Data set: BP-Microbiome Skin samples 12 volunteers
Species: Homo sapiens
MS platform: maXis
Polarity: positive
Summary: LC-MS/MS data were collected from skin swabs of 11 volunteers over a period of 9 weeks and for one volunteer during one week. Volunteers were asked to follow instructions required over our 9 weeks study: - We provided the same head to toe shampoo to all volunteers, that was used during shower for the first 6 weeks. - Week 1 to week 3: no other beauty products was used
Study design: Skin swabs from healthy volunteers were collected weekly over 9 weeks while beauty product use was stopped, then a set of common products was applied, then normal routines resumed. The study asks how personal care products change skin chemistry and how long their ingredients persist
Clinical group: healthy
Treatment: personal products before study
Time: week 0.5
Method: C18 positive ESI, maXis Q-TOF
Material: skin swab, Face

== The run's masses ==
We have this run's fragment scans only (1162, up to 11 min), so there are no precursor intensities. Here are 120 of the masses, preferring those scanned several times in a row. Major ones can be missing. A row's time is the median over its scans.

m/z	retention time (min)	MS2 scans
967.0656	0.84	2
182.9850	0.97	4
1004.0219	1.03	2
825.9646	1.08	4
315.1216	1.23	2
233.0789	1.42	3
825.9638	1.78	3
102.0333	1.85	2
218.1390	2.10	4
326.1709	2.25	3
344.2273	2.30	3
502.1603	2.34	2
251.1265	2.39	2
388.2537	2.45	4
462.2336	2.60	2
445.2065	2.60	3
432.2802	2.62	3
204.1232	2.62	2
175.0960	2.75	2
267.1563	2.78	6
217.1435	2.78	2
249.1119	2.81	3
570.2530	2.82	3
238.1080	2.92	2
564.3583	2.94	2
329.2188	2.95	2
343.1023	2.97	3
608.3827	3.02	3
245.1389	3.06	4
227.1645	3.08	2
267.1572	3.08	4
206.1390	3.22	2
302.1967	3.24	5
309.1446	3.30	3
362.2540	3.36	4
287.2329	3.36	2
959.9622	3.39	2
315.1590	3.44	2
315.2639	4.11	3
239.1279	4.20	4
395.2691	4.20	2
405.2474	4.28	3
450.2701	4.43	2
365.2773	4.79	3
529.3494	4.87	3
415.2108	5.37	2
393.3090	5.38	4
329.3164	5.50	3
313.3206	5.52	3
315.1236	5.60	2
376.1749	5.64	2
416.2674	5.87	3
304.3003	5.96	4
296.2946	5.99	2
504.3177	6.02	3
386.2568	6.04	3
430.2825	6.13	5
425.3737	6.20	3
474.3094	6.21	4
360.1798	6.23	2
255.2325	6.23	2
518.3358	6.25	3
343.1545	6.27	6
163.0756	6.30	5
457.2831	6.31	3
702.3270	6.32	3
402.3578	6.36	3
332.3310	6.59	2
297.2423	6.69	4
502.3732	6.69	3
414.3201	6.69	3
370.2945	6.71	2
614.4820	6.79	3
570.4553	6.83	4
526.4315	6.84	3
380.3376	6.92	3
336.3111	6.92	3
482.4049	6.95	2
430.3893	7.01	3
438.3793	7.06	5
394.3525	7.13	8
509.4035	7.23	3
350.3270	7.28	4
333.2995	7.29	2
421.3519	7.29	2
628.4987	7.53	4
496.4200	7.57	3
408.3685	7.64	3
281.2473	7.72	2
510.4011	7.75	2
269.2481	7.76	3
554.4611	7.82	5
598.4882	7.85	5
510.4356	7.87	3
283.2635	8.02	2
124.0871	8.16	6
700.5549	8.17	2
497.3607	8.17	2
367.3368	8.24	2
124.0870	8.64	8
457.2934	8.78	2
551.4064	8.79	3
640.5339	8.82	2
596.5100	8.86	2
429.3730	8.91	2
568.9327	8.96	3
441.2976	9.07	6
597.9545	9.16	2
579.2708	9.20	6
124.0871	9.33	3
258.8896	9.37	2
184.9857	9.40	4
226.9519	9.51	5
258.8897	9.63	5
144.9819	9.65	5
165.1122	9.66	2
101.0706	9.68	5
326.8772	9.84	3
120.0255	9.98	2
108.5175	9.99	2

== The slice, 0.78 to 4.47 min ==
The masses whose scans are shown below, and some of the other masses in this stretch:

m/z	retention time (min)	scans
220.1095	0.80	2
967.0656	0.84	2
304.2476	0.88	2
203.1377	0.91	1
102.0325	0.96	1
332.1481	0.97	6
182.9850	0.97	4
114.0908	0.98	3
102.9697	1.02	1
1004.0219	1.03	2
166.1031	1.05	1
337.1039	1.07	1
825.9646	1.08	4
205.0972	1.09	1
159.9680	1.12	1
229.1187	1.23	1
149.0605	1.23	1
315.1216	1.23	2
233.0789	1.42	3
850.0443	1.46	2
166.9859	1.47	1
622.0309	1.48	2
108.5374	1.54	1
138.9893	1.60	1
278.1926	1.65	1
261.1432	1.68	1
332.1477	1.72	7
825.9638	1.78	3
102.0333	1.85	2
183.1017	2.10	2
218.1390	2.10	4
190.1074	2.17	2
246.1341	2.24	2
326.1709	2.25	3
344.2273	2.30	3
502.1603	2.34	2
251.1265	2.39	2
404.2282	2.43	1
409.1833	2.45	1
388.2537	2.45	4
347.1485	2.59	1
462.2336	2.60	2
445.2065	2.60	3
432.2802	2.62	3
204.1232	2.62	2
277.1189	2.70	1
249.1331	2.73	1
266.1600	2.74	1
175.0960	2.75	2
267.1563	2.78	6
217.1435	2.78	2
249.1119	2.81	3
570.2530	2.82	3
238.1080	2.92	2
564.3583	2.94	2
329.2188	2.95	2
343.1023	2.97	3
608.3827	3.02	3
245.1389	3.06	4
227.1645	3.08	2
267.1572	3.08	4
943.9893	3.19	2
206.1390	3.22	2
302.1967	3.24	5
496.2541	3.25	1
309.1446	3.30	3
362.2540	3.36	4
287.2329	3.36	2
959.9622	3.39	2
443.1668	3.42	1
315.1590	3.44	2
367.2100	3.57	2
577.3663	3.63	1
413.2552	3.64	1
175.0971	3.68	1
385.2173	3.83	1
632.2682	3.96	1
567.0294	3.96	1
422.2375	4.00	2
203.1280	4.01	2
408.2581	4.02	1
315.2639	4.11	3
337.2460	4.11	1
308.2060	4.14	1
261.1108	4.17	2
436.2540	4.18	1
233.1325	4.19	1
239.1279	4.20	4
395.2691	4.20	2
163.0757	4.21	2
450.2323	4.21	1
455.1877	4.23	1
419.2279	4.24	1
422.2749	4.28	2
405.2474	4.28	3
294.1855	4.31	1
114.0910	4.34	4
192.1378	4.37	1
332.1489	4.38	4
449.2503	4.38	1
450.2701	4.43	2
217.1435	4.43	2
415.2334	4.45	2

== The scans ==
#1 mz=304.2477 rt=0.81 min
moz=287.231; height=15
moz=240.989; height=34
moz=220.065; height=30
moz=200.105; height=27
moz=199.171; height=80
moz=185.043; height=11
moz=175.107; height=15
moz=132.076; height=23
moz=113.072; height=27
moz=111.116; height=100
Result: Ion formula probably C16H34NO4+. Some main peaks are unassigned, so the spectrum may be mixed.

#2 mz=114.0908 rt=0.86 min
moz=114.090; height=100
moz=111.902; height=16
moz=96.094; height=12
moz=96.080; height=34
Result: C6H12NO+; most likely C6H11NO as [M+H]+. No structure assigned.
Peak assignments: 114.090 C6H12NO+ precursor | 96.080 C6H10N+ (H2O lost)

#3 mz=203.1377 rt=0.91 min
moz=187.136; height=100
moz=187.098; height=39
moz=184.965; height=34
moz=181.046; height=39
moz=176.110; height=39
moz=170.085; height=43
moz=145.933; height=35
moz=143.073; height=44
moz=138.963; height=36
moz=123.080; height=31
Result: Ion formula C9H19N2O3+; adduct and structure open. This scan alone may not settle the call. Some main peaks are unassigned, so the spectrum may be mixed.

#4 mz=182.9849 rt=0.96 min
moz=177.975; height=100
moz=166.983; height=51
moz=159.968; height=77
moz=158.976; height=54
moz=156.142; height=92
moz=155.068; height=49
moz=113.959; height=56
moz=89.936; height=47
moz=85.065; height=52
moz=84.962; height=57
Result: Likely inorganic or metal-containing ion. This scan alone may not settle the call.

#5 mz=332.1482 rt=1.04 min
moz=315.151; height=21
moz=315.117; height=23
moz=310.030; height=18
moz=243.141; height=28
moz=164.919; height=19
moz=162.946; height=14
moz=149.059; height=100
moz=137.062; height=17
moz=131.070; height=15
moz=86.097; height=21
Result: Ion formula C18H22NO5+; adduct and structure open. This scan alone may not settle the call.

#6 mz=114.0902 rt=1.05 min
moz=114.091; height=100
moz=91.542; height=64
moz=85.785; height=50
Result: Ion formula C6H12NO+; adduct and structure open. This scan alone may not settle the call.

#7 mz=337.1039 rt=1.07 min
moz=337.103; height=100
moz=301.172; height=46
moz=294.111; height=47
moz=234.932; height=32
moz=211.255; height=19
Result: Ion formula probably C18H18NaO5+. This ion alone may not settle the call. Some main peaks are unassigned, so the spectrum may be mixed.

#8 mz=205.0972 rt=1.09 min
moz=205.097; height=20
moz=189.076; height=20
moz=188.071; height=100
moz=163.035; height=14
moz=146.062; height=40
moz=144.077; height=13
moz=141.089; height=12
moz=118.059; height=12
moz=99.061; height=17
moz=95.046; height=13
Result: Ion formula C11H13N2O2+; adduct and structure open. This scan alone may not settle the call. Some main peaks are unassigned, so the spectrum may be mixed.

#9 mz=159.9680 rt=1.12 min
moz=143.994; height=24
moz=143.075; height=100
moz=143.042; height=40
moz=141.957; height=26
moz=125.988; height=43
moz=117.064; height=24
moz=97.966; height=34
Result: Likely inorganic or metal-containing ion. This scan alone may not settle the call.

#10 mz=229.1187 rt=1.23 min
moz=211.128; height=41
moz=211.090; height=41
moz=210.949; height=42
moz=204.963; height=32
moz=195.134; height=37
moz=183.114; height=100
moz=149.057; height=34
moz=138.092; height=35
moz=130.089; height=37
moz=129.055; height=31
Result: Ion formula C10H17N2O4+; adduct and structure open. This scan alone may not settle the call.

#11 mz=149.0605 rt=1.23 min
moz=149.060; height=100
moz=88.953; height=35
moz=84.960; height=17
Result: Ion formula probably C9H9O2+. This scan alone may not settle the call.

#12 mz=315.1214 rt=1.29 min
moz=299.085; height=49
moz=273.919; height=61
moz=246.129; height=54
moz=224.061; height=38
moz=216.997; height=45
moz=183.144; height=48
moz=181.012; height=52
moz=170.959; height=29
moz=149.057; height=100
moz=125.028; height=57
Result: Ion formula probably C18H19O5+. This scan alone may not settle the call. Some main peaks are unassigned, so the spectrum may be mixed.

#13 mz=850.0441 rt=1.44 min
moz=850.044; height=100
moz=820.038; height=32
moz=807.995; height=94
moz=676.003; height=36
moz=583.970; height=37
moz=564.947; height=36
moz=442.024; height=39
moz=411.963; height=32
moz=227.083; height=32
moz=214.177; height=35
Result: Losses from the precursor: CH2O to 820.038, C3H6 to 807.995.

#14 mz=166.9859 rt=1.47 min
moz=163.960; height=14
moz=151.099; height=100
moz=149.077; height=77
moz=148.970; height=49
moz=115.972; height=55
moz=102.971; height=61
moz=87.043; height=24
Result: Likely inorganic or metal-containing ion. This scan alone may not settle the call.

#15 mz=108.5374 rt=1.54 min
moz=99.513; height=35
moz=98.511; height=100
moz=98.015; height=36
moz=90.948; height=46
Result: Likely inorganic or metal-containing ion. This scan alone may not settle the call.

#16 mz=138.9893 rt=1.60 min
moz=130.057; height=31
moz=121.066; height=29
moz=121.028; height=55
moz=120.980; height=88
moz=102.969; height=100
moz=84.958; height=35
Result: Likely inorganic or metal-containing ion. This scan alone may not settle the call.

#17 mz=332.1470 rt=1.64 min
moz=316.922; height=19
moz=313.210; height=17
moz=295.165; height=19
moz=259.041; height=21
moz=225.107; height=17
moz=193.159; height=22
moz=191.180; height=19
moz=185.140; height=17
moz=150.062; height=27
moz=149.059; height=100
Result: Ion formula probably C18H22NO5+. This scan alone may not settle the call. Some main peaks are unassigned, so the spectrum may be mixed.

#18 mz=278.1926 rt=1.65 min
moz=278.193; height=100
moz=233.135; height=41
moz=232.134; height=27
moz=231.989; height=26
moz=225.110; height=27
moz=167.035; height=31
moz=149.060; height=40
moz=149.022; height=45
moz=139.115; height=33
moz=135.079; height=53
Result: Ion formula probably C20H24N+. This scan alone may not settle the call. Some main peaks are unassigned, so the spectrum may be mixed.

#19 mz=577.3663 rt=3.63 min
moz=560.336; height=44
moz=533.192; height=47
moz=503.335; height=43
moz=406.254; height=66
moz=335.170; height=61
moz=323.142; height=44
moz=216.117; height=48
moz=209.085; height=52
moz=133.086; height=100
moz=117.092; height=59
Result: Losses from the precursor: NH3 to 560.336. Low-mass fragments fit 117.092 C6H13O2+.

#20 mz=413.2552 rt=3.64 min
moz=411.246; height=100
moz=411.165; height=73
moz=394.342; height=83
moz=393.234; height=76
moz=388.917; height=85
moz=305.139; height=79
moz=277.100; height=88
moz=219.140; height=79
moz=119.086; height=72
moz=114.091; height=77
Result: Low-mass fragments fit 119.086 C9H11+.

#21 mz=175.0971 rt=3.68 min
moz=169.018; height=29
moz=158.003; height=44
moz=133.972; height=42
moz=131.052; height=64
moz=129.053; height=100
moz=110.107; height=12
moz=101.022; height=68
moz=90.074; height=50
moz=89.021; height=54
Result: [M+H]+ of C8H14O4; best candidate, uncertain: Diethyl succinate, CCOC(=O)CCC(=O)OCC. Some main peaks are unassigned, so the spectrum may be mixed.

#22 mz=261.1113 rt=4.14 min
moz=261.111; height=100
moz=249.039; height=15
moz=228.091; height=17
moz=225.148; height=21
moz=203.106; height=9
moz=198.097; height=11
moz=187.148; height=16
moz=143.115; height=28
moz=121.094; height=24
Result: Ion formula probably C13H18NaO4+. This scan alone may not settle the call.

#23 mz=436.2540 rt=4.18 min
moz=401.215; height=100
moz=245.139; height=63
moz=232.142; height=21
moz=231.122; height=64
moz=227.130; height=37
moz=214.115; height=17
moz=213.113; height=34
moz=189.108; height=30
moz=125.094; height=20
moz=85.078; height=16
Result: Ion formula C20H38NO9+; adduct and structure open. Class: Glycerolipids. This scan alone may not settle the call.
Peak assignments: 401.215 C20H33O8+ (H2O + NH3 lost) | 245.139 C12H21O5+ | 231.122 C11H19O5+ | 213.113 C11H17O4+ | 125.094 C8H13O+

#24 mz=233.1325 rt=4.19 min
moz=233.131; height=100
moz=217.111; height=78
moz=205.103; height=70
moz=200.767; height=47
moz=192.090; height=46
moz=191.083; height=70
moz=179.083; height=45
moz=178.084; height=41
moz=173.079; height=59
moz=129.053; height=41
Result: Ion formula C18H17+; adduct and structure open. This scan alone may not settle the call. Some main peaks are unassigned, so the spectrum may be mixed.

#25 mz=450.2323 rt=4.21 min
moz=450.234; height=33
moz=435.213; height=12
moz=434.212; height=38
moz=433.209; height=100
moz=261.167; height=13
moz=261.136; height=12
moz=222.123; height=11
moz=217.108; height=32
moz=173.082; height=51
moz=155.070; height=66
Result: [M+NH4]+ of C20H32O10; best candidate, uncertain: 1,4,7,14,17,20-hexaoxacyclohexacosane-8,13,21,26-tetrone, O=C1CCCCC(=O)OCCOCCOC(=O)CCCCC(=O)OCCOCCO1. Class: Carboxylic acids and derivatives. This scan alone may not settle the call.
Chance of each structure for C20H32O10 [M+NH4]+: 1,4,7,14,17,20-hexaoxacyclohexacosane-8,13,21,26-tetrone, O=C1CCCCC(=O)OCCOCCOC(=O)CCCCC(=O)OCCOCCO1: 0.68 | not listed: 0.32
Peak assignments: 450.234 C20H36NO10+ precursor | 433.209 C20H33O10+ (NH3 lost) | 217.108 C10H17O5+ | 173.082 C8H13O4+ | 155.070 C8H11O3+

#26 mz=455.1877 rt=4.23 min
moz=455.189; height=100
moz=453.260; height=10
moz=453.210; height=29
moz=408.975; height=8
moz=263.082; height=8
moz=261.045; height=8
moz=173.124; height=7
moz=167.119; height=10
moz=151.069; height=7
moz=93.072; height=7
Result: Elutes with scan 25, and the two masses fit one molecule, C20H32O10, as [M+NH4]+ there and [M+Na]+ here. The ion is then C20H32NaO10+.

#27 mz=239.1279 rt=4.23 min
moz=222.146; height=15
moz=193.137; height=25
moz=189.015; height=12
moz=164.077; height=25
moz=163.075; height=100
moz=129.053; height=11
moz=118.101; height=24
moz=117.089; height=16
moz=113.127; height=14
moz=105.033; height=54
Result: C13H19O4+; most likely C13H18O4 as [M+H]+. No structure assigned. This scan alone may not settle the call.
Chance of each structure for C13H18O4 [M+H]+: 1-(2-hydroxypropoxy)propan-2-yl benzoate, CC(O)COCC(C)OC(=O)c1ccccc1: 0.31 | 1-(1-hydroxypropan-2-yloxy)propan-2-yl benzoate, CC(CO)OCC(C)OC(=O)c1ccccc1: 0.07 | not listed: 0.62
Peak assignments: 163.075 C10H11O2+ (C3H8O2 lost) | 105.033 C7H5O+

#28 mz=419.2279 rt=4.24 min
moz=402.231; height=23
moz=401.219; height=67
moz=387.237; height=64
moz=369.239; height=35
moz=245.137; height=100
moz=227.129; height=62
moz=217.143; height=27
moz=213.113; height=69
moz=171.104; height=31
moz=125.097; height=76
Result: Ion formula probably C20H35O9+. This scan alone may not settle the call.

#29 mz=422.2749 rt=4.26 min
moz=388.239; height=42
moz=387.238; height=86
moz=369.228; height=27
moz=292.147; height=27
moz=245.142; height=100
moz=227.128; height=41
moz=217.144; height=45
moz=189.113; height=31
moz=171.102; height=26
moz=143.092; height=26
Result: Ion formula probably C20H40NO8+. This spectrum alone may not be enough to confirm it. Some main peaks are unassigned, so the spectrum may be mixed.

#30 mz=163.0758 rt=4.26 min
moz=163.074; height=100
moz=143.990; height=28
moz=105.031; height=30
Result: Ion formula C10H11O2+; adduct and structure open. This scan alone may not settle the call.

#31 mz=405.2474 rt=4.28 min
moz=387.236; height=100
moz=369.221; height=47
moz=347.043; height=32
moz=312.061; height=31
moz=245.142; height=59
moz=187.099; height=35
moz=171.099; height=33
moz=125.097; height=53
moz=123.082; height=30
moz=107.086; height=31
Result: Ion formula probably C21H35F2O5+. This scan alone may not settle the call. Some main peaks are unassigned, so the spectrum may be mixed.

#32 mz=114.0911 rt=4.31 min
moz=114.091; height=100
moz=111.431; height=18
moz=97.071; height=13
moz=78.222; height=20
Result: Ion formula probably C6H12NO+. This scan alone may not settle the call.

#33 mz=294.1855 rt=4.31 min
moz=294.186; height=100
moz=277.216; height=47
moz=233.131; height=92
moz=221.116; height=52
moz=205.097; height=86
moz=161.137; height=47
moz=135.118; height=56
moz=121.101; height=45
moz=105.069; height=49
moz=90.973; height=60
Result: Ion formula probably C20H24NO+. Some main peaks are unassigned, so the spectrum may be mixed.

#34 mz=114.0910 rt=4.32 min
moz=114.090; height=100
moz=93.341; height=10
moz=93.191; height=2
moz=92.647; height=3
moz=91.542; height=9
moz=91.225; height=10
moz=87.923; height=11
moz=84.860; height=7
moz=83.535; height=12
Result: Ion formula C6H12NO+; adduct and structure open. This scan alone may not settle the call.

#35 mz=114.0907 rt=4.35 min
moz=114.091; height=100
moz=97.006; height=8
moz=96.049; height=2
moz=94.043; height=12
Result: Ion formula C6H12NO+; adduct and structure open. This scan alone may not settle the call.

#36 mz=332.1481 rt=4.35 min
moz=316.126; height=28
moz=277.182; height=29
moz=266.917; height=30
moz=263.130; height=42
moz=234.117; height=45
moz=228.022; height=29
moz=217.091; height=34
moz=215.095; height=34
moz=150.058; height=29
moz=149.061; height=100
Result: Ion formula probably C18H22NO5+. This scan alone may not settle the call. Some main peaks are unassigned, so the spectrum may be mixed.

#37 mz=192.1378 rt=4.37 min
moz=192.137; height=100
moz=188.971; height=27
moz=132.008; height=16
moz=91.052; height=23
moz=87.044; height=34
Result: Ion formula probably C12H18NO+. This scan alone may not settle the call.

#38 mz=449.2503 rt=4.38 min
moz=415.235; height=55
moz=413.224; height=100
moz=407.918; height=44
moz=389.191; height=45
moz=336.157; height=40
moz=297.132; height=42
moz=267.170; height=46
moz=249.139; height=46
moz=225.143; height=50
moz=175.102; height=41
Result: Ion formula probably C20H42NaO7S+. This spectrum alone may not be enough to confirm it.

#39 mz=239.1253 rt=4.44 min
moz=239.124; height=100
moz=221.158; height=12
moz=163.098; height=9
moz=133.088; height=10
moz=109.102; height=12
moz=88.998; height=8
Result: Ion formula probably C11H20NaO4+. This ion alone may not settle the call.

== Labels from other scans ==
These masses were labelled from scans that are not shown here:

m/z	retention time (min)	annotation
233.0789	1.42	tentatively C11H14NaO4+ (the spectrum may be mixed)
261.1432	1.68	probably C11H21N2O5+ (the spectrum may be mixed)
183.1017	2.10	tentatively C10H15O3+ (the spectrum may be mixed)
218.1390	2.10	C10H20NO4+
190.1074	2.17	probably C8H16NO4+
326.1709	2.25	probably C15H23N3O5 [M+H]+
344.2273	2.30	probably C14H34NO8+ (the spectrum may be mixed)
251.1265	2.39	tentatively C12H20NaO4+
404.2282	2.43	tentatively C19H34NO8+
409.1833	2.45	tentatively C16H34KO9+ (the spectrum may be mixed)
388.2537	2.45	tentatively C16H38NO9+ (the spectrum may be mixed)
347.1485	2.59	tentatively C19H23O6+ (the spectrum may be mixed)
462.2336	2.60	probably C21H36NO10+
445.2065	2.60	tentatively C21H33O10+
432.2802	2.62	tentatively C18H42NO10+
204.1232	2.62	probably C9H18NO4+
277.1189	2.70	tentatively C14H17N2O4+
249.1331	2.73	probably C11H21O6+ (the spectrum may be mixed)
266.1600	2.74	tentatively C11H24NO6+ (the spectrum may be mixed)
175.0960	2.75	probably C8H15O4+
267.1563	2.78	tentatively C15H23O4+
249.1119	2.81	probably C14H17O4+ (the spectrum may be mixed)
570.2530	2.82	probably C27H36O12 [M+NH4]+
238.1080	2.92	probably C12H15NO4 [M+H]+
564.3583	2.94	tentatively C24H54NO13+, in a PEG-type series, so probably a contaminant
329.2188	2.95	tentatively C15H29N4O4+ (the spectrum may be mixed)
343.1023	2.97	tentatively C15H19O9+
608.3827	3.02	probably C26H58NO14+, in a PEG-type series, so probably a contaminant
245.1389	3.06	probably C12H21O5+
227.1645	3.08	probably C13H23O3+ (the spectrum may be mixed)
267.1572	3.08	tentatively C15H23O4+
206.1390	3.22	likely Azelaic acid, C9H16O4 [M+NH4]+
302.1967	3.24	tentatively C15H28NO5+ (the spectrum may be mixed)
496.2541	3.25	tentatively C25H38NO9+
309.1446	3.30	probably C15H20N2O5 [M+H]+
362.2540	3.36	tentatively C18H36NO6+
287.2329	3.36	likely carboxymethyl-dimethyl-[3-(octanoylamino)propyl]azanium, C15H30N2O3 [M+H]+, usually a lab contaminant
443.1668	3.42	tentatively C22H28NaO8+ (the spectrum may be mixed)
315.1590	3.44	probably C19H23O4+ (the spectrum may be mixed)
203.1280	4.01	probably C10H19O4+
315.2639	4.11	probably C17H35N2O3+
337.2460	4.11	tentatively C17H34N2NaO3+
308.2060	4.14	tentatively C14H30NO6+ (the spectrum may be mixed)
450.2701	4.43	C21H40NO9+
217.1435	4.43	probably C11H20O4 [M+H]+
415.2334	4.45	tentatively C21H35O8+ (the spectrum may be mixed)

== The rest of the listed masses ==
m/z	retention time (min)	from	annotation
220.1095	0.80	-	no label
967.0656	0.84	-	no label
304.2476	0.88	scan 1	tentatively C16H34NO4+ (the spectrum may be mixed)
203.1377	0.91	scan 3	probably C9H19N2O3+ (the spectrum may be mixed)
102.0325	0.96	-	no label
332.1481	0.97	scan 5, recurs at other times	probably C18H22NO5+ (perhaps background, or a peak's tail)
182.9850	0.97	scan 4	probably an inorganic or metal-containing ion
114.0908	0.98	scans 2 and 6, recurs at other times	probably C6H11NO [M+H]+ (perhaps background, or a peak's tail)
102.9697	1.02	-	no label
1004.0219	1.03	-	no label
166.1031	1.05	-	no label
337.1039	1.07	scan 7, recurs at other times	tentatively C18H18NaO5+ (the spectrum may be mixed) (perhaps background, or a peak's tail)
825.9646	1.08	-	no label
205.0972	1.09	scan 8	probably C11H13N2O2+ (the spectrum may be mixed)
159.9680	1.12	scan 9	probably an inorganic or metal-containing ion
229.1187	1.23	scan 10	probably C10H17N2O4+
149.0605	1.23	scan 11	tentatively C9H9O2+
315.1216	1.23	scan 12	tentatively C18H19O5+ (the spectrum may be mixed)
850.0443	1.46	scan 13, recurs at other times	no label (perhaps background, or a peak's tail)
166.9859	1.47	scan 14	probably an inorganic or metal-containing ion
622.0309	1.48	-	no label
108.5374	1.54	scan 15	probably an inorganic or metal-containing ion
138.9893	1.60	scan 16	probably an inorganic or metal-containing ion
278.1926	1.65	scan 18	tentatively C20H24N+ (the spectrum may be mixed)
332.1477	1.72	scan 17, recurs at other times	tentatively C18H22NO5+ (the spectrum may be mixed) (perhaps background, or a peak's tail)
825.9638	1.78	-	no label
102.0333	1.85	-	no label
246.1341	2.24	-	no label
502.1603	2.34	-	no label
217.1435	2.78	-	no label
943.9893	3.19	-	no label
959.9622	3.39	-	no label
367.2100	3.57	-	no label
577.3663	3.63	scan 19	no label
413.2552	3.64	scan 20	no label
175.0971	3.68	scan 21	tentatively Diethyl succinate, C8H14O4 [M+H]+ (the spectrum may be mixed)
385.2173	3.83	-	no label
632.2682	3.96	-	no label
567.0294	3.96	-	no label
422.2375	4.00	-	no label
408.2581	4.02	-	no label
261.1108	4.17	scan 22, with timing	probably [M+Na]+ of the molecule that gives 239.1279 (C13H18O4)
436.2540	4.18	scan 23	probably C20H38NO9+
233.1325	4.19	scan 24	probably C18H17+ (the spectrum may be mixed)
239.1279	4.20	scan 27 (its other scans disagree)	probably C13H18O4 [M+H]+
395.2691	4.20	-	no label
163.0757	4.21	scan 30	probably C10H11O2+
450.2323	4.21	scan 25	tentatively 1,4,7,14,17,20-hexaoxacyclohexacosane-8,13,21,26-tetrone, C20H32O10 [M+NH4]+, usually a lab contaminant
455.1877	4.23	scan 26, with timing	probably [M+Na]+ of the molecule that gives 450.2323 (C20H32O10), usually a lab contaminant
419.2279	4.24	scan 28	tentatively C20H35O9+
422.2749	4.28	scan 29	tentatively C20H40NO8+ (the spectrum may be mixed)
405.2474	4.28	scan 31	tentatively C21H35F2O5+ (the spectrum may be mixed)
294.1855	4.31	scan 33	tentatively C20H24NO+ (the spectrum may be mixed)
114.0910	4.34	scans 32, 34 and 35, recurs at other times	tentatively C6H12NO+ (perhaps background, or a peak's tail)
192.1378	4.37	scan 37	tentatively C12H18NO+
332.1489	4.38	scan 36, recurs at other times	tentatively C18H22NO5+ (the spectrum may be mixed) (perhaps background, or a peak's tail)
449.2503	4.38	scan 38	tentatively C20H42NaO7S+

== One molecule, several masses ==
- At 4.20 min, 2 masses probably come from one molecule, C13H18O4: 239.1279 [M+H]+ and 261.1108 [M+Na]+.
- At 4.21 min, 2 masses probably come from one molecule, tentatively 1,4,7,14,17,20-hexaoxacyclohexacosane-8,13,21,26-tetrone (C20H32O10), usually a lab contaminant: 450.2323 [M+NH4]+ and 455.1877 [M+Na]+.